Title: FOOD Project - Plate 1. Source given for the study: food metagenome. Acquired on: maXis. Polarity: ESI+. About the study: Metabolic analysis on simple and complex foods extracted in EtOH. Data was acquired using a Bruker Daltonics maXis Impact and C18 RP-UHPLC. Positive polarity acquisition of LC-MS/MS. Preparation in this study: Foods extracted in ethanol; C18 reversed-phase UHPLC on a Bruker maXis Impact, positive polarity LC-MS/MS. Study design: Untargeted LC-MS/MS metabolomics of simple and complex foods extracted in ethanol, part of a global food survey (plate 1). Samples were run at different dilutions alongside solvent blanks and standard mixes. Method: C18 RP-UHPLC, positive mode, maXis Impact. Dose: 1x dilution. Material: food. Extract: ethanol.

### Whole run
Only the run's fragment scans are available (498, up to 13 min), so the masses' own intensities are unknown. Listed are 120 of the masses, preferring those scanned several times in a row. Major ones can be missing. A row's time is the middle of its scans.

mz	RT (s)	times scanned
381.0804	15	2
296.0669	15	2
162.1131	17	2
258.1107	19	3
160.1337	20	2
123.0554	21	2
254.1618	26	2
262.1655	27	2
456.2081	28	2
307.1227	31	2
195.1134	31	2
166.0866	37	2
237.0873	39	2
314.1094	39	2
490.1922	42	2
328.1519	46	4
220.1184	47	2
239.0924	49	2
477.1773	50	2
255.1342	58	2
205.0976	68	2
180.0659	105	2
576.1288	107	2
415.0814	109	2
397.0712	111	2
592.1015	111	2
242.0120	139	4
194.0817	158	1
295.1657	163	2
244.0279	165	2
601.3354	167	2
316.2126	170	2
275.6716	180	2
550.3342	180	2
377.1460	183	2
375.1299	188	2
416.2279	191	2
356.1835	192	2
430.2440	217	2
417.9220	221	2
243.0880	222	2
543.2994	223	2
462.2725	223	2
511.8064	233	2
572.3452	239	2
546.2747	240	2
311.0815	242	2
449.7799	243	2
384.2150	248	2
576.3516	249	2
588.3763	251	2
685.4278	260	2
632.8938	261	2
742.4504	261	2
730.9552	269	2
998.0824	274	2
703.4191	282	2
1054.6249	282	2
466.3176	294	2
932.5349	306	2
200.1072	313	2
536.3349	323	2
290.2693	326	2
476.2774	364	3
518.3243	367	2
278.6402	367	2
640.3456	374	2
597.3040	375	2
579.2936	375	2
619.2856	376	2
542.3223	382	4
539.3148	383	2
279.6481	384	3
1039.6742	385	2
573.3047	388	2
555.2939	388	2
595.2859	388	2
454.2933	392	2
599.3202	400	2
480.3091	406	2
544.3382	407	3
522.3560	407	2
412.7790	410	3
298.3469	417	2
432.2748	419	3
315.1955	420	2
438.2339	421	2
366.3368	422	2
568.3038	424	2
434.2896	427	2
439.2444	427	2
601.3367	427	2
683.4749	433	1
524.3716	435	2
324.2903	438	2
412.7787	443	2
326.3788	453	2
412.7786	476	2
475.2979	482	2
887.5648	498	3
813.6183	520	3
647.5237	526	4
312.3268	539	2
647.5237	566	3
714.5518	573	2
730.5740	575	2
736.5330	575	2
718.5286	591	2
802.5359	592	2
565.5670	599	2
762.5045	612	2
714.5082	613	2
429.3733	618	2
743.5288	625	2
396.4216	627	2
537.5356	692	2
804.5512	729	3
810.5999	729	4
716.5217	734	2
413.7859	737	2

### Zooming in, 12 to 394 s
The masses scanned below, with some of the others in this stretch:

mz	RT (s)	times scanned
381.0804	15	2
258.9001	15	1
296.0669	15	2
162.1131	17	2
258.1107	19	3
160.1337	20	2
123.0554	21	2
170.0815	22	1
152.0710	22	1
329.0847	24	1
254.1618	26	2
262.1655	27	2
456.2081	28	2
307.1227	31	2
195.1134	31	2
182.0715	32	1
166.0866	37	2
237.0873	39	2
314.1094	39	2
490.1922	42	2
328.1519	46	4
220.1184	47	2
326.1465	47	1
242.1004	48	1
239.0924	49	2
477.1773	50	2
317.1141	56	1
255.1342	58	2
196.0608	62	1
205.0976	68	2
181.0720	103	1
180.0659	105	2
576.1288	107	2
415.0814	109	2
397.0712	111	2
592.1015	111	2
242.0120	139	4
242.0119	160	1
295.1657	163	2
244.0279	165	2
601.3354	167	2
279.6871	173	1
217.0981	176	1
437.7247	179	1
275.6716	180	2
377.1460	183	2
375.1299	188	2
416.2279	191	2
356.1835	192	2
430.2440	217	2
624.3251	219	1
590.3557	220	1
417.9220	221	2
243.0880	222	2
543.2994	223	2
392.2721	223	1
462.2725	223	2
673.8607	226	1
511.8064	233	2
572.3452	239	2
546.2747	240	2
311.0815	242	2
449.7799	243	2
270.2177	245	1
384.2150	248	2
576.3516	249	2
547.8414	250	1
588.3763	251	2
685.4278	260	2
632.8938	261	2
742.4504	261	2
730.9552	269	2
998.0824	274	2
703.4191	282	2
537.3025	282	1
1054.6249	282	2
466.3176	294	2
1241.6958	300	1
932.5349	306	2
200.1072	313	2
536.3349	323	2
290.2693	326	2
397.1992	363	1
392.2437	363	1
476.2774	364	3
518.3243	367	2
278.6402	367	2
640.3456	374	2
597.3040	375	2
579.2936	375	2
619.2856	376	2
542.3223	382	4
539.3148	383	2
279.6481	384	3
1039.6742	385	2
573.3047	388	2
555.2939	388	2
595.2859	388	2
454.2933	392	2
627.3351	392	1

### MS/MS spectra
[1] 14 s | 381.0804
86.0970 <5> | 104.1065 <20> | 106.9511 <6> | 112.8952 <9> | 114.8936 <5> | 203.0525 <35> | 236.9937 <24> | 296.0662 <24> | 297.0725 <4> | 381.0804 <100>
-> Small ions: 104.1065 C5H14NO+, 86.0970 C5H12N+. Commonly read as 104.1065 (choline), though other structures fit. No formula scored well. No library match.

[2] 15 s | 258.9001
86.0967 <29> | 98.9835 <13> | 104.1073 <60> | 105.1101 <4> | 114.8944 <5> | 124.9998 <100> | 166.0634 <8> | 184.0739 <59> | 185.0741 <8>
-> No formula scored well. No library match.

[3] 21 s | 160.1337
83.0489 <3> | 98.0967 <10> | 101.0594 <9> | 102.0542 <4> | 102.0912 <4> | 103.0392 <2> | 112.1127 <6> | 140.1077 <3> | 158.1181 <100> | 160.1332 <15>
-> Assigned product ions: 112.1127 C7H14N+, 101.0594 C5H9O2+, 98.0967 C6H12N+. Ion formula C8H18NO2+; adduct and structure open.

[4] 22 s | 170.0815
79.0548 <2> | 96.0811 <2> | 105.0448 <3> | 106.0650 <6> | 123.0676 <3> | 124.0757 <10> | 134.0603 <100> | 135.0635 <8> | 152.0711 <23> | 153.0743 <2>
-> Neutral losses: H2O (water) to 152.0711, H4O2 (two waters) to 134.0603. [M+H]+, C8H11NO3, Cc1ncc(CO)c(CO)c1O, pyridoxine [level 2]. (Organoheterocyclic compounds / Pyridines and derivatives)

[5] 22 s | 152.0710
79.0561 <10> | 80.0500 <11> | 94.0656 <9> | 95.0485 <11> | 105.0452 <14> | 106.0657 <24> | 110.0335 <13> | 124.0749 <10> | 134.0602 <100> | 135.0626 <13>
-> Comes out with scan 4, and the two masses fit one molecule, C8H11NO3, as [M+H]+ there and [M+H-H2O]+ here. So this ion is probably C8H10NO2+.

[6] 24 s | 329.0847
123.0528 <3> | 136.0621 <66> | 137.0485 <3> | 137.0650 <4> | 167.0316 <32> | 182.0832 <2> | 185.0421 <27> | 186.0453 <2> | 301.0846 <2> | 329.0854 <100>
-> Mass differences fit C6H10O5 to 167.0316. Ion formula C12H18NaO9+; adduct and structure open. This scan alone may not settle the call.

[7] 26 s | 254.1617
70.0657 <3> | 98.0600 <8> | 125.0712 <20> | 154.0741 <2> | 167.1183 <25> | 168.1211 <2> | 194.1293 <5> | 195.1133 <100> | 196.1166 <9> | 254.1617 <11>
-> Assigned ions: 195.1133 C10H15N2O2+, 167.1183 C9H15N2O+, 125.0712 C6H9N2O+, 98.0600 C5H8NO+. [M+H]+ of C11H19N5O2; a weak lead is Verpacamide A, NC(N)=NCCCC1NC(=O)C2CCCN2C1=O or something close to it. Likely class: Carboxylic acids and derivatives.

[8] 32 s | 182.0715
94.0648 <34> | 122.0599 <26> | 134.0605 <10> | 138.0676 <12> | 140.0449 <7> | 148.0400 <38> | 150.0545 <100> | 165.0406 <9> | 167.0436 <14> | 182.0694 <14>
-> Small ions: 94.0648 C6H8N+. No formula scored well. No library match.

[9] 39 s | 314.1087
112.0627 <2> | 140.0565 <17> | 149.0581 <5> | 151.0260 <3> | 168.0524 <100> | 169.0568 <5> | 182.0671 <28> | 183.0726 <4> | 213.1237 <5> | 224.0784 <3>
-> Mass differences fit C5H8O4 to 182.0671. Fragments: 182.0671 C6H8N5O2+, 168.0524 C5H6N5O2+. C11H16N5O6+; most likely C11H15N5O6 as [M+H]+. No structure assigned. Likely class: Purine nucleosides.
Ranked candidates for C11H15N5O6 [M+H]+: CC1(O)C(O)C(CO)OC1n1c(=O)[nH]c2c(=O)[nH]c(N)nc21, p=11% | COC1C(O)C(CO)OC1n1c(=O)[nH]c2c(=O)[nH]c(N)nc21, p=4% | COCC1OC(n2c(=O)[nH]c3c(=O)[nH]c(N)nc32)C(O)C1O, p=4% | something else, p=81%

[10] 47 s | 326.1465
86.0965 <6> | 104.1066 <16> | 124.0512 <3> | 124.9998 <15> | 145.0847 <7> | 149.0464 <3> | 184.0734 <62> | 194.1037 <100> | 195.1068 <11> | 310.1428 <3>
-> Mass differences fit C5H8O4 to 194.1037. Small ions: 104.1066 C5H14NO+, 86.0965 C5H12N+. Commonly read as 104.1066 (choline), though other structures fit. No formula scored well. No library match.

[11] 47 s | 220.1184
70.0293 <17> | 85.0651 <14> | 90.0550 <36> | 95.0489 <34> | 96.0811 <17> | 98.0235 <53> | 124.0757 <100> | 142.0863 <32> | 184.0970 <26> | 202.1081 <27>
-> Formula C9H17NO5, ion [M+H]+. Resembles pantothenic acid (CC(C)(CO)C(O)C(=O)NCCC(=O)O) but not peak for peak; possibly an isomer. Compound class: Organic oxygen compounds / Organooxygen compounds.

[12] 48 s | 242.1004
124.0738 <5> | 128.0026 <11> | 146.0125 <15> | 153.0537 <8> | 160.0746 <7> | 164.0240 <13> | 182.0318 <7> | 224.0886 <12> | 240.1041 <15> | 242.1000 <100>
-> Comes out with scan 11, and the two masses fit one molecule, C9H17NO5, as [M+H]+ there and [M+Na]+ here. So this ion is probably C9H17NNaO5+.

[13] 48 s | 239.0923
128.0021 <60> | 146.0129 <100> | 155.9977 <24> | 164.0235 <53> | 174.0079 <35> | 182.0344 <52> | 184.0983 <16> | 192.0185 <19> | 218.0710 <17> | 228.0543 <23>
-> Likely calcium adduct ion: CaC6H19N2O5+.

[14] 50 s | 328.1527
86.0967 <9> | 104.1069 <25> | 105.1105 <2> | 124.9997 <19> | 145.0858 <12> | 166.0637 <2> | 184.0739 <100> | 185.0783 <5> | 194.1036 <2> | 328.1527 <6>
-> C12H27NO7P+; most likely C12H26NO7P as [M+H]+. No structure assigned. Likely class: Glycerophospholipids.

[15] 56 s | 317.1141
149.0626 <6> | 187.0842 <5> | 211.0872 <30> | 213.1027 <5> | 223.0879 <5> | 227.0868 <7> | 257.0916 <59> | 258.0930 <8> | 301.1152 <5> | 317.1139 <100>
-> Mass differences fit C2H4O2 to 257.0916. Formula candidates: C16H17N2O5+, score 0.53. The first would be C16H16N2O5 as [M+H]+. Assuming C16H17N2O5+: assigned ions: 257.0916 C14H13N2O3+, 211.0872 C13H11N2O+. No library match.

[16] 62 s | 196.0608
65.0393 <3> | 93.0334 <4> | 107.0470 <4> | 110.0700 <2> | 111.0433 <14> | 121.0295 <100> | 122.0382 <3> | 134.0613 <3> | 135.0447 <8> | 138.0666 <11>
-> Mass differences fit C2H5NO2 to 121.0295. Best ion formula, uncertain: C9H10NO4+. This spectrum alone may not be enough to confirm it.

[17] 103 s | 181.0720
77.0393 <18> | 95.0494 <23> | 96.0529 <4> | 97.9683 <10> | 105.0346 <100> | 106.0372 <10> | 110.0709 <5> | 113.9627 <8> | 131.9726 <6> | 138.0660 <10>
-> Fragments: 138.0660 C6H8N3O+, 110.0709 C5H8N3+. Best ion formula, uncertain: C7H9N4O2+.

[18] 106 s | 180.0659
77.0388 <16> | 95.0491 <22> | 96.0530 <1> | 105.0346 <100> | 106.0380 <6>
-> Mass differences fit C2H5NO2 to 105.0346. Best ion formula, uncertain: C9H10NO3+. This spectrum alone may not be enough to confirm it.

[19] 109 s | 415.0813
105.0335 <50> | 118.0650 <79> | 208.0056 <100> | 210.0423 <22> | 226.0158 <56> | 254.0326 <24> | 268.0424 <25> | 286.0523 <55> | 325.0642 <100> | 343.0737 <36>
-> Small ions: 118.0650 C8H8N+. No formula scored well. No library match.

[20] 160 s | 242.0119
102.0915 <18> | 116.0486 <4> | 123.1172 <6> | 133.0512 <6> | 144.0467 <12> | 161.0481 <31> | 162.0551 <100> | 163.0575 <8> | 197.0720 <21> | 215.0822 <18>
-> Mass differences fit SO3 to 162.0551. Best ion formula, uncertain: C9H8NO5S+. This spectrum alone may not be enough to confirm it.

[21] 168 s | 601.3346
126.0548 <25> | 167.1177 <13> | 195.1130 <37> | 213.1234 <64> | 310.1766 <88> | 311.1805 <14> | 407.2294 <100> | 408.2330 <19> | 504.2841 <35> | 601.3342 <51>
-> Peaks explained: 407.2294 C20H31N4O5+, 310.1766 C15H24N3O4+, 213.1234 C10H17N2O3+, 195.1130 C10H15N2O2+, 167.1177 C9H15N2O+, 126.0548 C6H8NO2+. Likely O=C(O)C1CCCN1C(=O)C1CCCN1C(=O)C1CCCN1C(=O)C1CCCN1C(=O)C1CCCN1C(=O)C1CCCN1 or a close isomer (C30H44N6O7, [M+H]+).

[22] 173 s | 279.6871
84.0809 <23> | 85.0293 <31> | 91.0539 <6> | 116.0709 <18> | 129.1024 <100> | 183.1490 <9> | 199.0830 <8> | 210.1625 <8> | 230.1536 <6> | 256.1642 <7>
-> No formula scored well. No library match.

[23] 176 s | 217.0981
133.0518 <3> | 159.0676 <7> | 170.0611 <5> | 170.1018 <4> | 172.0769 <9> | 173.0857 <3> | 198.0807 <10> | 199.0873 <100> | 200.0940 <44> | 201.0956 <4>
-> Mass differences fit H2O to 199.0873. Peaks explained: 199.0873 C12H11N2O+, 170.0611 C11H8NO+. C12H13N2O2+; most likely C12H12N2O2 as [M+H]+. No structure assigned.
Ranked candidates for C12H12N2O2 [M+H]+: 2-[(E)-hydroxyiminomethyl]-5,7-dimethylquinolin-8-ol, Cc1cc(C)c2ccc(C=NO)nc2c1O, p=12% | ON=C1CCc2cc3c(cc21)C(=NO)CC3, p=5% | 3-hydroxyimino-4-methyl-1,2-dihydrocyclopenta[b]indol-7-ol, Cn1c2c(c3cc(O)ccc31)CCC2=NO, p=3% | something else, p=80%

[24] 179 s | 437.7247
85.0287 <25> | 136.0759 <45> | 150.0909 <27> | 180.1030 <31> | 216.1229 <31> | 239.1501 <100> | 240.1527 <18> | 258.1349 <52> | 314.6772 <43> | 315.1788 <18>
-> Small ions: 136.0759 C8H10NO+, 85.0287 C4H5O2+. Commonly read as 136.0759 (tyrosine immonium), though other structures fit. No formula scored well. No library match.

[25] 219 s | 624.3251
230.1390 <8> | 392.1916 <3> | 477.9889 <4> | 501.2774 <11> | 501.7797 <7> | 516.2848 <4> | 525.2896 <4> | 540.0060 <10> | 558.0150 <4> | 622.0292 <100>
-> Best ion formula, uncertain: C28H50NO14+. This spectrum alone may not be enough to confirm it. Much of the strong signal is not assigned to this ion.

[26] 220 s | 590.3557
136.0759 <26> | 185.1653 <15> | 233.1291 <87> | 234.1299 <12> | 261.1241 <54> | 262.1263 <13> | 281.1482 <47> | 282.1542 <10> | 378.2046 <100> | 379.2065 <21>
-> Fragments: 261.1241 C14H17N2O3+, 233.1291 C13H17N2O2+, 185.1653 C10H21N2O+, 136.0759 C8H10NO+. C30H48N5O7+; most likely C30H47N5O7 as [M+H]+. No structure assigned. Likely class: Polypeptides.

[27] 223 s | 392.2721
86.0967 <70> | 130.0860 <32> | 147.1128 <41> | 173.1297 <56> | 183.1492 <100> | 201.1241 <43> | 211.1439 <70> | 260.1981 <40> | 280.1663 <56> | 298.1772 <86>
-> Small ions: 147.1128 C6H15N2O2+, 86.0967 C5H12N+. Commonly read as 86.0967 (leucine or isoleucine immonium), though other structures fit. No formula scored well. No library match.

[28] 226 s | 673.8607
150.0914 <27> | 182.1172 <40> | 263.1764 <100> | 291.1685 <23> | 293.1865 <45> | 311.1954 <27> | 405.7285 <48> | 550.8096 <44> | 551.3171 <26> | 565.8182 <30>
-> Small ions: 150.0914 C9H12NO+. No formula scored well. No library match.

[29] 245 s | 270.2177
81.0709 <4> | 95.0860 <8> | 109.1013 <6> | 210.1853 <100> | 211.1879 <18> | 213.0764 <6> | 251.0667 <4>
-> C14H28N3O2+; most likely C14H27N3O2 as [M+H]+. No structure assigned.

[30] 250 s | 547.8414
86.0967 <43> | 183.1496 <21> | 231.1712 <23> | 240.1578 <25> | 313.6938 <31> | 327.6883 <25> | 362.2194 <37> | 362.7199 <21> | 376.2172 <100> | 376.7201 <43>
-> Small ions: 86.0967 C5H12N+. Commonly read as 86.0967 (leucine or isoleucine immonium), though other structures fit. No formula scored well. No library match.

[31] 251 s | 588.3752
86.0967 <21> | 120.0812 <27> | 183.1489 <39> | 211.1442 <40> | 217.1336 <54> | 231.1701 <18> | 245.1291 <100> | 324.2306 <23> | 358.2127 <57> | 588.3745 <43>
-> Assigned product ions: 358.2127 C20H28N3O3+, 245.1291 C14H17N2O2+, 217.1336 C13H17N2O+, 211.1442 C11H19N2O2+, 183.1489 C10H19N2O+, 120.0812 C8H10N+. C31H50N5O6+; most likely C31H49N5O6 as [M+H]+. No structure assigned. Likely class: Polypeptides.
Ranked candidates for C31H49N5O6 [M+H]+: CCC(C)C(NC(=O)C(NC(=O)C1CCCN1C(=O)C(N)Cc1ccccc1)C(C)CC)C(=O)NC(C(=O)O)C(C)C, p=15% | CCC(C)C(NC(=O)C1CCCN1C(=O)C(N)Cc1ccccc1)C(=O)NC(CC(C)C)C(=O)NC(C(=O)O)C(C)C, p=4% | something else, p=81%

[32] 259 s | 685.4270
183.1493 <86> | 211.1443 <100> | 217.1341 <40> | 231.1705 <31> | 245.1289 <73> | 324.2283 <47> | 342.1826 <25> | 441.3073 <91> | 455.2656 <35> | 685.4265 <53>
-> Peaks explained: 441.3073 C22H41N4O5+, 245.1289 C14H17N2O2+, 211.1443 C11H19N2O2+, 183.1493 C10H19N2O+. [M+H]+ of C36H56N6O7; a weak lead is CCC(C)C(NC(=O)C(NC(=O)C1CCCN1C(=O)C(Cc1ccccc1)NC(=O)C1CCCN1)C(C)CC)C(=O)NC(C(=O)O)C(C)C or something close to it. Likely class: Polypeptides.
Ranked candidates for C36H56N6O7 [M+H]+: CCC(C)C(NC(=O)C(NC(=O)C1CCCN1C(=O)C(Cc1ccccc1)NC(=O)C1CCCN1)C(C)CC)C(=O)NC(C(=O)O)C(C)C, p=16% | something else, p=84%

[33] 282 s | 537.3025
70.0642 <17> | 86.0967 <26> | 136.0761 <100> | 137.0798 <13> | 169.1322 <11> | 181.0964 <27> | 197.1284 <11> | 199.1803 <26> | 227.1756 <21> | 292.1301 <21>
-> Small ions: 136.0761 C8H10NO+, 86.0967 C5H12N+. Commonly read as 136.0761 (tyrosine immonium), 86.0967 (leucine or isoleucine immonium), though other structures fit. No formula scored well. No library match.

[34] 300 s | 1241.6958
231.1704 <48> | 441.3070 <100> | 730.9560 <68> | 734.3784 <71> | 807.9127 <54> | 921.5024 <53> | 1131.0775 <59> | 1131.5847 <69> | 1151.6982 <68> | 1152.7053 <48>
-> No formula scored well. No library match.

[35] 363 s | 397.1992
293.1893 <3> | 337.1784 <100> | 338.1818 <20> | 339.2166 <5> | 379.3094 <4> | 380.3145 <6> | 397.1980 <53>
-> Mass differences fit C2H4O2 to 337.1784. Best ion formula, uncertain: C22H30NaO5+.

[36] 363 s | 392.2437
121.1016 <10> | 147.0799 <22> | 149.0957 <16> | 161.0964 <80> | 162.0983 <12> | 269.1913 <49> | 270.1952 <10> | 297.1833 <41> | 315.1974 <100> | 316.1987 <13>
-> Best ion formula, uncertain: C22H34NO5+. Another ion of the same compound would help confirm this.

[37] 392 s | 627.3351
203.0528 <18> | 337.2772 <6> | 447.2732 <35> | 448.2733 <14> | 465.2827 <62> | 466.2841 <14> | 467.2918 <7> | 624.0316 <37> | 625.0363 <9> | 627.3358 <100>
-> Mass differences fit C6H10O5 to 465.2827, C6H12O6 to 447.2732. Fragments: 465.2827 C24H42NaO7+, 447.2732 C24H40NaO6+, 203.0528 C6H12NaO6+. C30H52NaO12+; most likely C30H52O12 as [M+Na]+. No structure assigned.
Ranked candidates for C30H52O12 [M+Na]+: CCCCCC=CCC=CCCCCCCCC(=O)OCC1(OC2OC(CO)C(O)C(O)C2O)OC(CO)C(O)C1O, p=18% | CCCCCC=CCC=CCCCCCCCC(=O)OC1C(O)C(CO)OC1(CO)OC1OC(CO)C(O)C(O)C1O, p=9% | CCCCCC=CCC=CCCCCCCCC(=O)OCC1OC(OC2(CO)OC(CO)C(O)C2O)C(O)C(O)C1O, p=9% | CCCCCC=CCC=CCCCCCCCC(=O)C1(O)C(O)C(CO)OC(OC2(CO)OC(CO)C(O)C2O)C1O, p=4% | something else, p=60%

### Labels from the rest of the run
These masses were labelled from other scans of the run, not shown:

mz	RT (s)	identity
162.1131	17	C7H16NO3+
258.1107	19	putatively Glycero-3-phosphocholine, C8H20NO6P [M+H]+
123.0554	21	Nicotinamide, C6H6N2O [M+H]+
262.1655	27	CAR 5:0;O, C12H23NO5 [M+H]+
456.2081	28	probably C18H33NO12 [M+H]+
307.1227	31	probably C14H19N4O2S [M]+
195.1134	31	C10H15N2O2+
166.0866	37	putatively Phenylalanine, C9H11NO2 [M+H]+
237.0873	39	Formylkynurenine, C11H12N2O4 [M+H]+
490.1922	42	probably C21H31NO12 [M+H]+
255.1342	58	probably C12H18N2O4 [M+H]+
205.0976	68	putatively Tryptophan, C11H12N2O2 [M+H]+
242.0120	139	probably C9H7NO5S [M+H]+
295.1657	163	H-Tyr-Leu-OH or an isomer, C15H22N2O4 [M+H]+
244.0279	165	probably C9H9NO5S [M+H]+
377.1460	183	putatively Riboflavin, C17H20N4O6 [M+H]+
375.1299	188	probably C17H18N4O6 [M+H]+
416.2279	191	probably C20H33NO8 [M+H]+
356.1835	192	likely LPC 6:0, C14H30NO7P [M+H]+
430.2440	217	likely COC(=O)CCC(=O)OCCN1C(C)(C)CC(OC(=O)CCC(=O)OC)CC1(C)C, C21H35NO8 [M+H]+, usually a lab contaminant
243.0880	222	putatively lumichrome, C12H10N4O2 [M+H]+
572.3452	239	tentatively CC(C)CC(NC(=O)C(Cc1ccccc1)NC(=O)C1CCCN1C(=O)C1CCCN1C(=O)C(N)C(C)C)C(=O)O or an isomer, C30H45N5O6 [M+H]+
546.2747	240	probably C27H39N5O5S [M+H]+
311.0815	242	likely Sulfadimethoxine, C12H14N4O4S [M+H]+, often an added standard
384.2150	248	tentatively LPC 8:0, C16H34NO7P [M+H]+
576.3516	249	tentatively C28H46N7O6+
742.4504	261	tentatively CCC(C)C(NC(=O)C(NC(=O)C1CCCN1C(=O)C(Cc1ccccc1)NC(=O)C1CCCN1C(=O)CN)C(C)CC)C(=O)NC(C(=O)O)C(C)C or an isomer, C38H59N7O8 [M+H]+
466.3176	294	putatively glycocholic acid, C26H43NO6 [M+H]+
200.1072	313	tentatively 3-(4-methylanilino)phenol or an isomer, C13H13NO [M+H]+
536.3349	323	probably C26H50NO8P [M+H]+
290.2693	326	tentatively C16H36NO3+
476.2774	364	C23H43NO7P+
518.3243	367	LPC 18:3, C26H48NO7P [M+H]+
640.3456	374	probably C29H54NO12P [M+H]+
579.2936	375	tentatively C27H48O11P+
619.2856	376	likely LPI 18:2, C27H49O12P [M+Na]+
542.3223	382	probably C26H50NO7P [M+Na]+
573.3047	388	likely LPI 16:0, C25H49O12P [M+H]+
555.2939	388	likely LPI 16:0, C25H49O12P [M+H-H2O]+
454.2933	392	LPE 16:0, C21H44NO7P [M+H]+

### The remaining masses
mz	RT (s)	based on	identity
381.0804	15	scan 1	unknown
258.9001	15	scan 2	unknown
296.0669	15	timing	probably [M+K]+ of the molecule that gives 258.1107 (putatively Glycero-3-phosphocholine)
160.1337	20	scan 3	probably C8H18NO2+
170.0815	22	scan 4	putatively pyridoxine, C8H11NO3 [M+H]+
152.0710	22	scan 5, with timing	probably [M+H-H2O]+ of the molecule that gives 170.0815 (putatively pyridoxine)
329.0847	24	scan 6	probably C12H18NaO9+
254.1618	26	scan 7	tentatively Verpacamide A or an isomer, C11H19N5O2 [M+H]+
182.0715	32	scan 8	unknown
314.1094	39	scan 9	probably C11H15N5O6 [M+H]+
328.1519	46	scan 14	probably C12H26NO7P [M+H]+
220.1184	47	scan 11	tentatively pantothenic acid or an isomer, C9H17NO5 [M+H]+
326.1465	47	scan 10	unknown
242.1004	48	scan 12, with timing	probably [M+Na]+ of the molecule that gives 220.1184 (tentatively pantothenic acid or an isomer)
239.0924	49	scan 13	probably a calcium adduct ion
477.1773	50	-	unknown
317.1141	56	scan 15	unknown
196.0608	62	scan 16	tentatively C9H10NO4+
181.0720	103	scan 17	tentatively C7H9N4O2+
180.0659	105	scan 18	tentatively C9H10NO3+
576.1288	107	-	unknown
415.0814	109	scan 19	unknown
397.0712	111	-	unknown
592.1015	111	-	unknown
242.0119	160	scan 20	tentatively C9H8NO5S+
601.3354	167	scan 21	likely O=C(O)C1CCCN1C(=O)C1CCCN1C(=O)C1CCCN1C(=O)C1CCCN1C(=O)C1CCCN1C(=O)C1CCCN1 or an isomer, C30H44N6O7 [M+H]+, usually a lab contaminant
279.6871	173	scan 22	unknown
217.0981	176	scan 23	probably C12H12N2O2 [M+H]+
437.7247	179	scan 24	unknown
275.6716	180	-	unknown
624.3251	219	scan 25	tentatively C28H50NO14+ (the spectrum may be mixed)
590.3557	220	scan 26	probably C30H47N5O7 [M+H]+
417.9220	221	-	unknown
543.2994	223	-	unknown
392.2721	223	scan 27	unknown
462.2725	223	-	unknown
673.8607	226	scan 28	unknown
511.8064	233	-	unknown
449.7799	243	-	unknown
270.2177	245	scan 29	probably C14H27N3O2 [M+H]+
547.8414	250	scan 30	unknown
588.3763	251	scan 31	probably C31H49N5O6 [M+H]+
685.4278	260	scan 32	tentatively CCC(C)C(NC(=O)C(NC(=O)C1CCCN1C(=O)C(Cc1ccccc1)NC(=O)C1CCCN1)C(C)CC)C(=O)NC(C(=O)O)C(C)C or an isomer, C36H56N6O7 [M+H]+
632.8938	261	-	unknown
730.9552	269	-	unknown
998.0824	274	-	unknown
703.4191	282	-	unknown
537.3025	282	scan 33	unknown
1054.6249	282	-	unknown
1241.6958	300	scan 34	unknown
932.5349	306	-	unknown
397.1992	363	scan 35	tentatively C22H30NaO5+
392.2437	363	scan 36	tentatively C22H34NO5+
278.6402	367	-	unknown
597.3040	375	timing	probably [M+H]+ of the molecule that gives 619.2856 (likely LPI 18:2)
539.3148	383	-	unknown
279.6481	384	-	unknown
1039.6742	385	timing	probably [2M+H]+ of the molecule that gives 542.3223 (C26H50NO7P)
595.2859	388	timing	probably [M+Na]+ of the molecule that gives 573.3047 (likely LPI 16:0)
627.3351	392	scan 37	probably C30H52O12 [M+Na]+

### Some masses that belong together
- At 19 s, 2 masses probably come from one molecule, putatively Glycero-3-phosphocholine (C8H20NO6P): 258.1107 [M+H]+ and 296.0669 [M+K]+.
- At 22 s, 2 masses probably come from one molecule, putatively pyridoxine (C8H11NO3): 170.0815 [M+H]+ and 152.0710 [M+H-H2O]+.
- At 47 s, 2 masses probably come from one molecule, tentatively pantothenic acid or an isomer (C9H17NO5): 220.1184 [M+H]+ and 242.1004 [M+Na]+.
- At 376 s, 2 masses probably come from one molecule, likely LPI 18:2 (C27H49O12P): 619.2856 [M+Na]+ and 597.3040 [M+H]+.
- At 382 s, 2 masses probably come from one molecule, C26H50NO7P: 542.3223 [M+Na]+ and 1039.6742 [2M+H]+.
- At 388 s, 2 masses probably come from one molecule, likely LPI 16:0 (C25H49O12P): 573.3047 [M+H]+ and 595.2859 [M+Na]+.